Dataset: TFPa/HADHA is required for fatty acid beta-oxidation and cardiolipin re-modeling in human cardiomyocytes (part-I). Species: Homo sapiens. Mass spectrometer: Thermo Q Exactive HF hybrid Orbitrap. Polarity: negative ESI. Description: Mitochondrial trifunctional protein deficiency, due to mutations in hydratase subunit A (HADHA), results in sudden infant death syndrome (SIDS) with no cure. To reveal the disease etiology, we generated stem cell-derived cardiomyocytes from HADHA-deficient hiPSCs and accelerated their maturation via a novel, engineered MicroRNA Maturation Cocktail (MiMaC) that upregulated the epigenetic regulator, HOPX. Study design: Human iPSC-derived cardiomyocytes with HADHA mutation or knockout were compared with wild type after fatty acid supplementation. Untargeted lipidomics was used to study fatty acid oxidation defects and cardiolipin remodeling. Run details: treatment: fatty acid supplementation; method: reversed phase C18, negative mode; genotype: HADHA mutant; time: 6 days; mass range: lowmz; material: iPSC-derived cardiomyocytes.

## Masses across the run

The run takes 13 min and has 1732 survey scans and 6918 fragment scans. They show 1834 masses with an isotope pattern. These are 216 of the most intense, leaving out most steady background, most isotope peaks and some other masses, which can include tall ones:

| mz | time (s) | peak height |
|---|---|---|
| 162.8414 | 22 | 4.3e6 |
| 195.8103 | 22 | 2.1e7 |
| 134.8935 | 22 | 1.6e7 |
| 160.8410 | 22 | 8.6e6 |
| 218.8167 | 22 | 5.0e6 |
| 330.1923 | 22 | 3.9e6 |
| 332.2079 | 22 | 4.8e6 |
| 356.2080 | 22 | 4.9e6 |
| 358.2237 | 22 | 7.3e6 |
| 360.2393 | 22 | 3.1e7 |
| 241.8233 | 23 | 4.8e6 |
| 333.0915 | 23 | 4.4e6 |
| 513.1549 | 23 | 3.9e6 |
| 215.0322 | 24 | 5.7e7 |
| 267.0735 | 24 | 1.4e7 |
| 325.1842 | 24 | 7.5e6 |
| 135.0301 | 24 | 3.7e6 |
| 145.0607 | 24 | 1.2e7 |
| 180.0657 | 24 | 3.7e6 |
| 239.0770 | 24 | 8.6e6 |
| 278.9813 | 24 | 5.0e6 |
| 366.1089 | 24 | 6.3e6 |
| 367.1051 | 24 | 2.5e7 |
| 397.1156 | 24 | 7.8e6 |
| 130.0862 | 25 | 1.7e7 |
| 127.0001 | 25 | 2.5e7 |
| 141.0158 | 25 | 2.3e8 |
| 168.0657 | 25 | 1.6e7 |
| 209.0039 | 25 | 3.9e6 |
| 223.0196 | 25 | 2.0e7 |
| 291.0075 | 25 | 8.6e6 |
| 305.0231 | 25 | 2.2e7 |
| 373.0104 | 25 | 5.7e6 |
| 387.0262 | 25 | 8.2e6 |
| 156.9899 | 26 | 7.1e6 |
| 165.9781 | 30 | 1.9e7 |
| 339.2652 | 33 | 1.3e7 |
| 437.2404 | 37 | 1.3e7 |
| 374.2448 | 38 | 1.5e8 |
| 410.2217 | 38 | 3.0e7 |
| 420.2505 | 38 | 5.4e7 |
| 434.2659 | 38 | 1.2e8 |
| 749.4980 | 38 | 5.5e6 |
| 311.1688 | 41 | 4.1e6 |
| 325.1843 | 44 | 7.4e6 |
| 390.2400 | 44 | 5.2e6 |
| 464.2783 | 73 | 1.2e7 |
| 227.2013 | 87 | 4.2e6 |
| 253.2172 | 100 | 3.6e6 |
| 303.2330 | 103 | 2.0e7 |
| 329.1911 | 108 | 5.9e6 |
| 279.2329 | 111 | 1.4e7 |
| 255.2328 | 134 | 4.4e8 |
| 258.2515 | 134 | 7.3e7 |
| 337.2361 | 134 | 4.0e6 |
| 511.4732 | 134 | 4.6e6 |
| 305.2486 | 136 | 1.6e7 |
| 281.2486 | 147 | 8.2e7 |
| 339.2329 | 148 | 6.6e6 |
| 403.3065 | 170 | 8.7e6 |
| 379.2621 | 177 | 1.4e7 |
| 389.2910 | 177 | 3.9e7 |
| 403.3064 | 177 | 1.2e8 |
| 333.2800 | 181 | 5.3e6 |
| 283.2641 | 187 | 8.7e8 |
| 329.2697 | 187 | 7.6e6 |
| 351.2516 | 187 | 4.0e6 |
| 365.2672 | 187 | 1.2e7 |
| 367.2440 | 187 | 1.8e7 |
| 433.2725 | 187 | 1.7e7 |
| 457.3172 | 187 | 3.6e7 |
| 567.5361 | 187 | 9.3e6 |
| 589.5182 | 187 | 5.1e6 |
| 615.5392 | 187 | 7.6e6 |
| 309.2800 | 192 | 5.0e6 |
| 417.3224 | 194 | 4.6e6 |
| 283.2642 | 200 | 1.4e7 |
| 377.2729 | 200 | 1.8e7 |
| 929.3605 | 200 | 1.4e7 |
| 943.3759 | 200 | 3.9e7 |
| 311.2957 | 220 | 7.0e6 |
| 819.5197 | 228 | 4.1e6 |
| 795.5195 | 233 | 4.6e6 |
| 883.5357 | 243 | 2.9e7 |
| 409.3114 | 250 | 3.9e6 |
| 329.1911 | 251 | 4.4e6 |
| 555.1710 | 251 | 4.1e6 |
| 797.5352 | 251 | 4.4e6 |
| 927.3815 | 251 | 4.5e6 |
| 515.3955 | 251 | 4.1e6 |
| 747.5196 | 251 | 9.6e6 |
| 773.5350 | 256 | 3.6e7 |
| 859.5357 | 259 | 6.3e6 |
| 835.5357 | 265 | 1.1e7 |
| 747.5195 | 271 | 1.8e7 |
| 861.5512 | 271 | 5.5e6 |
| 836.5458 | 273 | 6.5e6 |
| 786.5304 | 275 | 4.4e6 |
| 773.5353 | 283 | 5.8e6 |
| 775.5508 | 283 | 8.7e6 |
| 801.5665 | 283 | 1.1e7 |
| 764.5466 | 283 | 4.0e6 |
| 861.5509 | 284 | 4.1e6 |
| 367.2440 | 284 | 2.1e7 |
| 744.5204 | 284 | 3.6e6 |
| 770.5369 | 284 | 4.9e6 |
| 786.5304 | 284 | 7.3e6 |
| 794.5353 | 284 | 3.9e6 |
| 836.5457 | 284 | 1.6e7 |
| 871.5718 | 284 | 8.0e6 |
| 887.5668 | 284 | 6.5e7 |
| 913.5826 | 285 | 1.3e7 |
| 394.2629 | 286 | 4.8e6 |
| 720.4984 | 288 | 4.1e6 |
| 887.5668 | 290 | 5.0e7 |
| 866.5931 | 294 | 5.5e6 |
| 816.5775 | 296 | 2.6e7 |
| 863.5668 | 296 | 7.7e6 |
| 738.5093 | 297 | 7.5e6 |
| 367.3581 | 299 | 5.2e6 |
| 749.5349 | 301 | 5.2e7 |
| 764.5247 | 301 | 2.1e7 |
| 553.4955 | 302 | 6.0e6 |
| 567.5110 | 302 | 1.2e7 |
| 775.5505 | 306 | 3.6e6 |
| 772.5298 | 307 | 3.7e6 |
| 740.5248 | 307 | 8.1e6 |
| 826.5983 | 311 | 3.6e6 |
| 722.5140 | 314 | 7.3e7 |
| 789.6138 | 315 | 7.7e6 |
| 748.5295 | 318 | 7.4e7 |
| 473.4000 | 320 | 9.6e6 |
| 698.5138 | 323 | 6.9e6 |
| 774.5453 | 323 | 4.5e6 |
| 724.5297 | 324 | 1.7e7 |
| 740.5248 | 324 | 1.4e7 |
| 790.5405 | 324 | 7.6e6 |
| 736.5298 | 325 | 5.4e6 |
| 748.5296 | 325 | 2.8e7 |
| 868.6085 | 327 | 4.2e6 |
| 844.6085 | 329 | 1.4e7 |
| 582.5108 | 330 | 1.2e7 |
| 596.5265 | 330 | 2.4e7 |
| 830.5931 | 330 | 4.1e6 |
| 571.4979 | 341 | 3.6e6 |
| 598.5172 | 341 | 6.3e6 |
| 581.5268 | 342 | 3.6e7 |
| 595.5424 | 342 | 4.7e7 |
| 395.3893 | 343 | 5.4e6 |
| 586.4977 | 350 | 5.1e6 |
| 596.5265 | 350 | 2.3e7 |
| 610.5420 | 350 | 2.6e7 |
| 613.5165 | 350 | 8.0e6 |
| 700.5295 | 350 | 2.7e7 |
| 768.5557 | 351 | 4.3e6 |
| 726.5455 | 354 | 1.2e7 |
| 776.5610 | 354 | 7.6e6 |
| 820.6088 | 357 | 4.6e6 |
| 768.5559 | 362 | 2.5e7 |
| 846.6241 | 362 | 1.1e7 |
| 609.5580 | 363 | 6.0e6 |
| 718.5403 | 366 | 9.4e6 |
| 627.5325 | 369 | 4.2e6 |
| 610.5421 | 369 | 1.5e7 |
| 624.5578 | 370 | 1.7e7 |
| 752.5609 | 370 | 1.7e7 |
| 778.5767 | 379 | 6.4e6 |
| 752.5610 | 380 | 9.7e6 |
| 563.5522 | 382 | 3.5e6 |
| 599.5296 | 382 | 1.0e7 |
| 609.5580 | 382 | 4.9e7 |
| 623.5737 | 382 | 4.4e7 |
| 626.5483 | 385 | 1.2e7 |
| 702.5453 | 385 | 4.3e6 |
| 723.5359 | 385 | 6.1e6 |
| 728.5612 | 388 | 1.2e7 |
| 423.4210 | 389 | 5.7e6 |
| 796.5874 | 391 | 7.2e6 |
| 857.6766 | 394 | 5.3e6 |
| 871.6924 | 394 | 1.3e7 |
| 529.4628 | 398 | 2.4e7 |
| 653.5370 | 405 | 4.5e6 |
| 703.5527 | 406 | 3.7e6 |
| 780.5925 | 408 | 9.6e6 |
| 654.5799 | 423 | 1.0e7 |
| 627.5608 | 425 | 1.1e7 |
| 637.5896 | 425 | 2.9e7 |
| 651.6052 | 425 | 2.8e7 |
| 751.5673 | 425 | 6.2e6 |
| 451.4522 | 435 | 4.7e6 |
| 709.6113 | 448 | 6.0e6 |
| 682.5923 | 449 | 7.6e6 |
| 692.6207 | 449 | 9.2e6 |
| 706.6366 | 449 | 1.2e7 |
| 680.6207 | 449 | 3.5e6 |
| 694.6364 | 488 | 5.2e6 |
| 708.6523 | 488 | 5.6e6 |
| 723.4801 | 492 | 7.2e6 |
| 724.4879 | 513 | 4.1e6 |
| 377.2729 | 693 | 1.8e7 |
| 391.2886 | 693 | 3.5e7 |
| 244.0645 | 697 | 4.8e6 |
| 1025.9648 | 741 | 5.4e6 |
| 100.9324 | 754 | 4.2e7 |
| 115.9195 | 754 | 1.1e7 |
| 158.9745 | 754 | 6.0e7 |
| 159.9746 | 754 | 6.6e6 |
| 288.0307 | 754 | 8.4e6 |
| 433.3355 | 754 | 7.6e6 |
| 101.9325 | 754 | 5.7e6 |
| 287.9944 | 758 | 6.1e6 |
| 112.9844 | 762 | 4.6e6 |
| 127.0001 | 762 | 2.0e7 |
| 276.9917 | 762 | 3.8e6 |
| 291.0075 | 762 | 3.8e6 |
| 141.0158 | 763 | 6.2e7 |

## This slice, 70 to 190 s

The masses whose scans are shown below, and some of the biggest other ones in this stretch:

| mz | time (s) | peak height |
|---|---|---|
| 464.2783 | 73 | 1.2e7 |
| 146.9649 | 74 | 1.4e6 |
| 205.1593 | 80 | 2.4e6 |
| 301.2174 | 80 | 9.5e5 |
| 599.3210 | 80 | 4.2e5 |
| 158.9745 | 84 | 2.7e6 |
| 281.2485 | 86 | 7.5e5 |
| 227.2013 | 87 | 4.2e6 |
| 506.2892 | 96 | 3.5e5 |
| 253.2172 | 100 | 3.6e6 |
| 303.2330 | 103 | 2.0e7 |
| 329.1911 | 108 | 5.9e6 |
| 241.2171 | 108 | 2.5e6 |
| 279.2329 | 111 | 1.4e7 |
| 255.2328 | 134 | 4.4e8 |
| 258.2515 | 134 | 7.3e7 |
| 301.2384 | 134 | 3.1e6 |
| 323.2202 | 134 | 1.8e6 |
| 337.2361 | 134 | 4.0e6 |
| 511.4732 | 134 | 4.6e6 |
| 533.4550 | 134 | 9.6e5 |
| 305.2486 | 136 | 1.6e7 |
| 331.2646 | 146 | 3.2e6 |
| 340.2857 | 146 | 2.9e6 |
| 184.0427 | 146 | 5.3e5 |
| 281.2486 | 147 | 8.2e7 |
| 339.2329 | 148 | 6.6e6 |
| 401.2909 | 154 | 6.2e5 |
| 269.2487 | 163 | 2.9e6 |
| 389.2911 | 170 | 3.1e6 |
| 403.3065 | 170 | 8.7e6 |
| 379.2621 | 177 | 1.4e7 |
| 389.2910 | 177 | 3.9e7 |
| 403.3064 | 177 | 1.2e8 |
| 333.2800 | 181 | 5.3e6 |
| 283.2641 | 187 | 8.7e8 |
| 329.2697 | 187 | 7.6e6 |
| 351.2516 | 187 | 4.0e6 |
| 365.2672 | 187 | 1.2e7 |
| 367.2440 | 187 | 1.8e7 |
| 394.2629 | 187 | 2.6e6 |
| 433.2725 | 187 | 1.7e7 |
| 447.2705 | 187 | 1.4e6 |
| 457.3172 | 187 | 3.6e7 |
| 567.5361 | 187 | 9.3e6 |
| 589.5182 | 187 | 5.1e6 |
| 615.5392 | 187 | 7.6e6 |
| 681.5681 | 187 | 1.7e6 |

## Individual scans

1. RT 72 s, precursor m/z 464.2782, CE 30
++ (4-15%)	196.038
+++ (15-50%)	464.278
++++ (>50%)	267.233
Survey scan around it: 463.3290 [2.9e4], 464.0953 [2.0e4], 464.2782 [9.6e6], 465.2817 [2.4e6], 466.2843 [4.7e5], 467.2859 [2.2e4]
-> LPE 17:1, C22H44NO7P, [M-H]-; lysophosphatidylethanolamine by its class-specific fragments.
Fragment ions: 464.278 = precursor | 267.233 = C17H31O2- (C5H12NO5P lost) | 196.038 = C5H11NO5P-

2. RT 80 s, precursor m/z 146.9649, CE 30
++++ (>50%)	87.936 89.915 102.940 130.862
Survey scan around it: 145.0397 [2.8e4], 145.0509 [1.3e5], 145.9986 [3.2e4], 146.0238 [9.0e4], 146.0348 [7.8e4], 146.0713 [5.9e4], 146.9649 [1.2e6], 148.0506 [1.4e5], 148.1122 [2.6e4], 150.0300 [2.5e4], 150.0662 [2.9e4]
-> Reads as inorganic or metal-containing ion. (p = 0.65)

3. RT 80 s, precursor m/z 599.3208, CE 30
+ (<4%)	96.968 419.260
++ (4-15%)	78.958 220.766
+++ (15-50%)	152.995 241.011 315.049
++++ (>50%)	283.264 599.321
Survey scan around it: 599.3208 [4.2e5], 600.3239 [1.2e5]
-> Level 3: LPI 18:0 | C27H53O12P | [M-H]-.
Fragment ions: 599.321 = precursor | 315.049 = C9H16O10P- | 283.264 = C18H35O2- | 241.011 = C6H10O8P-

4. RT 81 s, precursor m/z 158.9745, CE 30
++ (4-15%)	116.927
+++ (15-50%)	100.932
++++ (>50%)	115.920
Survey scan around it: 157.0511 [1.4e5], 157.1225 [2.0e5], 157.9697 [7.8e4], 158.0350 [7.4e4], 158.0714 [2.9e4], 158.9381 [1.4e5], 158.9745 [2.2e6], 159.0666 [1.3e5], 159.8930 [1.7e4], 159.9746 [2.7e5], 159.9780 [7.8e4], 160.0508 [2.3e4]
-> Reads as inorganic or metal-containing ion. (p = 0.80)

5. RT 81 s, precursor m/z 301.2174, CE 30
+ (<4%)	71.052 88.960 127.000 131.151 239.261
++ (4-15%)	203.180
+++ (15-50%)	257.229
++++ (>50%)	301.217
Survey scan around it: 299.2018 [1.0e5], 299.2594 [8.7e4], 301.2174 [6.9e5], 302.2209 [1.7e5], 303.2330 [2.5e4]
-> Composition C20H29O2-; not identified further. This scan alone may not settle the call.

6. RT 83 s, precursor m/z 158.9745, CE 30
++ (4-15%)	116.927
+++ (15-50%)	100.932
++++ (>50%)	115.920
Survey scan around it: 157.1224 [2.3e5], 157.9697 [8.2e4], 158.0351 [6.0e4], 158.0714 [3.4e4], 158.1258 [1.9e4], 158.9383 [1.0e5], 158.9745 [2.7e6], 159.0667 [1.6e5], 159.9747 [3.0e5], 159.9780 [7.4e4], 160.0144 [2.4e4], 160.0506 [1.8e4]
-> Reads as inorganic or metal-containing ion. (p = 0.80)

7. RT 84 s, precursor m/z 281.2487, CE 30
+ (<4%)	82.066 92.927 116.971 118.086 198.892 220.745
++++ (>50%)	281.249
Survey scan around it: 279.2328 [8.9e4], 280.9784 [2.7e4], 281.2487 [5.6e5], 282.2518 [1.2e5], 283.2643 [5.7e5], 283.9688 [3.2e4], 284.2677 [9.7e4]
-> Reads as inorganic or metal-containing ion. This scan alone may not settle the call. (p = 0.78)

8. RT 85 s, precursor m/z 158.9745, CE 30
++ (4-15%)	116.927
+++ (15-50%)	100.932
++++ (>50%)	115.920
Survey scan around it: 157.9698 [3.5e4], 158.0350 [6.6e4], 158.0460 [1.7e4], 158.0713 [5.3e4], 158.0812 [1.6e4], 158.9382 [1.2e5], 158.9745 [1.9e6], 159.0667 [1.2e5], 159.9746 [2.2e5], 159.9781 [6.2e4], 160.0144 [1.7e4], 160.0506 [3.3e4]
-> Reads as inorganic or metal-containing ion. (p = 0.80)

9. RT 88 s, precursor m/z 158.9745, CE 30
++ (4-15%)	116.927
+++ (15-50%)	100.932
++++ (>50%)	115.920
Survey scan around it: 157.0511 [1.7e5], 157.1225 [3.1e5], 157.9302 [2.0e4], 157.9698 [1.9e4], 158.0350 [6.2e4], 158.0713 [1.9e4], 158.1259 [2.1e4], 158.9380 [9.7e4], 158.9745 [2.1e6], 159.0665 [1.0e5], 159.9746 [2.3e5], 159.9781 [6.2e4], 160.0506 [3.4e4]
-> Reads as inorganic or metal-containing ion. (p = 0.80)

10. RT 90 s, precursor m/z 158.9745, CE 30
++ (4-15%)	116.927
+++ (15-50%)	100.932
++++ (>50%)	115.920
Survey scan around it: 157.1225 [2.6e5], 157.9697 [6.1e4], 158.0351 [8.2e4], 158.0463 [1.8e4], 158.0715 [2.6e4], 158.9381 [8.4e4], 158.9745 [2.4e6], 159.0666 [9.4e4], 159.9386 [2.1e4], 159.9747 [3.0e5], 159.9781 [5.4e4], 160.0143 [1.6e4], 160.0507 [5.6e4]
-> Reads as inorganic or metal-containing ion. (p = 0.80)

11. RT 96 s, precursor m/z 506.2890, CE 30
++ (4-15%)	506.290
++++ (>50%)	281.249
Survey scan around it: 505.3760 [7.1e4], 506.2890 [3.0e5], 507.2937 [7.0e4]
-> Likely formula C24H46NO8P ([M-H]-, ion C24H45NO8P-). (p = 0.92). Likely class: Glycerophospholipids. This scan alone may not settle the call.
Ranked candidates for C24H46NO8P [M-H]-: CCCCCCCCC=CCCCCCCCC(=O)OCC(COP(=O)(O)OCCN)OC=O (in silico), p=0.14 | CCCCCCCCC=CCCCCCCCC(=O)OC(COC=O)COP(=O)(O)OCCN (in silico), p=0.07 | none of these, p=0.79
Fragment ions: 506.290 = precursor | 281.249 = C18H33O2-

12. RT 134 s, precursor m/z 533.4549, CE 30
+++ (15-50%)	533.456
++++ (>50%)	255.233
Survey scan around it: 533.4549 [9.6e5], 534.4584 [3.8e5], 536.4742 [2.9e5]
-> Best ion formula, uncertain: C32H62NaO4-. Another ion of the same compound would help confirm this. (p = 0.85).
Fragment ions: 533.456 = precursor | 255.233 = C16H31O2-

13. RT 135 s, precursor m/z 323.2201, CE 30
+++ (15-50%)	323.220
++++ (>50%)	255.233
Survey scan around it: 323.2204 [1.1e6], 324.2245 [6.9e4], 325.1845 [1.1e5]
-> Likely formula C17H34O4 ([M+Na-2H]-, ion C17H32NaO4-). (p = 0.72). Likely class: Fatty Acyls. Another ion of the same compound would help confirm this.
Fragment ions: 323.220 = precursor | 255.233 = C16H31O2- (CHNaO2 lost)

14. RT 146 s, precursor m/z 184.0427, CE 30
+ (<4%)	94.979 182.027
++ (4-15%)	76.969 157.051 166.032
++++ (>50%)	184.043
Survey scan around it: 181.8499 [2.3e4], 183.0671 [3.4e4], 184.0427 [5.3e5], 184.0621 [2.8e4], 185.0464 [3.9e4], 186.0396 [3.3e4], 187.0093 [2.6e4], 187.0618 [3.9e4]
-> Neutral losses: H2O to 166.032. No formula scored well. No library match.

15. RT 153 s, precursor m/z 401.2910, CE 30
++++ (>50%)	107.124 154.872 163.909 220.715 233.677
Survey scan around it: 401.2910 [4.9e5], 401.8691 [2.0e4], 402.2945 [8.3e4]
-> Best ion formula, uncertain: C22H41O6-. Much of the strong signal is not assigned to this ion.

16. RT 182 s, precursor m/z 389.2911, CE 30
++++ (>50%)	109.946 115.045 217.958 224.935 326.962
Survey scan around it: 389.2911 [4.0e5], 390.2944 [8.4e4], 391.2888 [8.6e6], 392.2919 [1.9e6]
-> Best ion formula, uncertain: C21H41O6-. Another ion of the same compound would help confirm this. Much of the strong signal is not assigned to this ion.

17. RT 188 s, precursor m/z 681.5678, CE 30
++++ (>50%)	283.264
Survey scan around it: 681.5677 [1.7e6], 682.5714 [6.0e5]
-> Best ion formula, uncertain: C41H77O7-.
Fragment ions: 283.264 = C18H35O2-

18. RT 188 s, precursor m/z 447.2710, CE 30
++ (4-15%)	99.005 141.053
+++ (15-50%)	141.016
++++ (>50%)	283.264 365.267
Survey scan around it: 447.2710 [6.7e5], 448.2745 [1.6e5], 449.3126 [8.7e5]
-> Candidate ion formulas, none certain: C21H39N2O8-, score 0.13. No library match.

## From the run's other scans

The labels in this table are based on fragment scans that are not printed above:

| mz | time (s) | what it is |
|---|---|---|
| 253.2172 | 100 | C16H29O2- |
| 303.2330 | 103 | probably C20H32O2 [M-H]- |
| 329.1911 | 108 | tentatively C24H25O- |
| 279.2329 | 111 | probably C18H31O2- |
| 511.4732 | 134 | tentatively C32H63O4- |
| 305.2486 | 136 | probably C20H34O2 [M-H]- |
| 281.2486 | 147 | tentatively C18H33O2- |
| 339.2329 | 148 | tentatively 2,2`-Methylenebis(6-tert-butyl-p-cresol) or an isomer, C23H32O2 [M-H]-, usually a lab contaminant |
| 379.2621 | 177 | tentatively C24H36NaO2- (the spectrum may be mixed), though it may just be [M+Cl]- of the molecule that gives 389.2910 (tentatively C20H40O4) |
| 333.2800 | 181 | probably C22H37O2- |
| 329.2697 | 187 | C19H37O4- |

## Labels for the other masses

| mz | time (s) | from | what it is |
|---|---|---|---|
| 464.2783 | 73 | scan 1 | LPE 17:1, C22H44NO7P [M-H]- |
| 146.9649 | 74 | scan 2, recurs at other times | probably an inorganic or metal-containing ion (perhaps background, or a peak's tail) |
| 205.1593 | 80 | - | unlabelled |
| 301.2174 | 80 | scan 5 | probably C20H29O2- |
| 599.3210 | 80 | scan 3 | LPI 18:0, C27H53O12P [M-H]- |
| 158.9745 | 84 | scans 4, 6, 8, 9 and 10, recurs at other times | probably an inorganic or metal-containing ion (perhaps background, or a peak's tail) |
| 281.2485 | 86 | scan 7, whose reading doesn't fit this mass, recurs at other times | unlabelled (perhaps background, or a peak's tail) |
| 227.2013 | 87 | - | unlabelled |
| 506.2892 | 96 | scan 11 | probably C24H46NO8P [M-H]- |
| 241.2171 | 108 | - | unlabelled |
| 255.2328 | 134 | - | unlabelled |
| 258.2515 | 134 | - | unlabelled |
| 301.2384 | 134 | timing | probably [M-H]- of the molecule that gives 323.2202 (C17H34O4) |
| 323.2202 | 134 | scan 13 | probably C17H34O4 [M+Na-2H]- |
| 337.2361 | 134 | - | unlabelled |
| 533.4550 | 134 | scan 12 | tentatively C32H62NaO4- |
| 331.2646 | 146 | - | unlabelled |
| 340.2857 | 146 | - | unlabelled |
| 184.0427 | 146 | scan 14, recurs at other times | unlabelled (perhaps background, or a peak's tail) |
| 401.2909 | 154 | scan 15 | tentatively C22H41O6- (the spectrum may be mixed) |
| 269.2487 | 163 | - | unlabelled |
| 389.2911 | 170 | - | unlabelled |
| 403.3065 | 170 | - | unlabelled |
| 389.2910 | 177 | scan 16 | tentatively C21H41O6- (the spectrum may be mixed), which with 403.3064 fits [M+HCOO]- of C20H40O4 |
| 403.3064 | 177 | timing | probably [M+CH3COO]- of the molecule that gives 389.2910 (tentatively C20H40O4) |
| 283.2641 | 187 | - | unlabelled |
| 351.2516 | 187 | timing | probably [M-H+HCOONa]- of the molecule that gives 329.2697 (C18H36O2) |
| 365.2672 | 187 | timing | probably [M-H+CH3COONa]- of the molecule that gives 329.2697 (C18H36O2) |
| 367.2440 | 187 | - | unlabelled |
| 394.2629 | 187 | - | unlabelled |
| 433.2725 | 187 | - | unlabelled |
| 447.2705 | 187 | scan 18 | unlabelled |
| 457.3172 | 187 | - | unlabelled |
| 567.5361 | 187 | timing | probably [2M-H]- of the molecule that gives 329.2697 (C18H36O2) |
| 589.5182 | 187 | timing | probably [2M+Na-2H]- of the molecule that gives 329.2697 (C18H36O2) |
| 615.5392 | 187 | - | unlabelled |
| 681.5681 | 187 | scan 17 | tentatively C41H77O7- |

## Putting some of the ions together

- At 134 s, 2 masses probably come from one molecule, C17H34O4: 323.2202 [M+Na-2H]- and 301.2384 [M-H]-.
- At 177 s, 2 masses probably come from one molecule, C20H40O4: 389.2910 [M+HCOO]- and 403.3064 [M+CH3COO]-.
- At 187 s, 5 masses probably come from one molecule, C18H36O2: 329.2697 [M+HCOO]-, 351.2516 [M-H+HCOONa]-, 365.2672 [M-H+CH3COONa]-, 567.5361 [2M-H]- and 589.5182 [2M+Na-2H]-.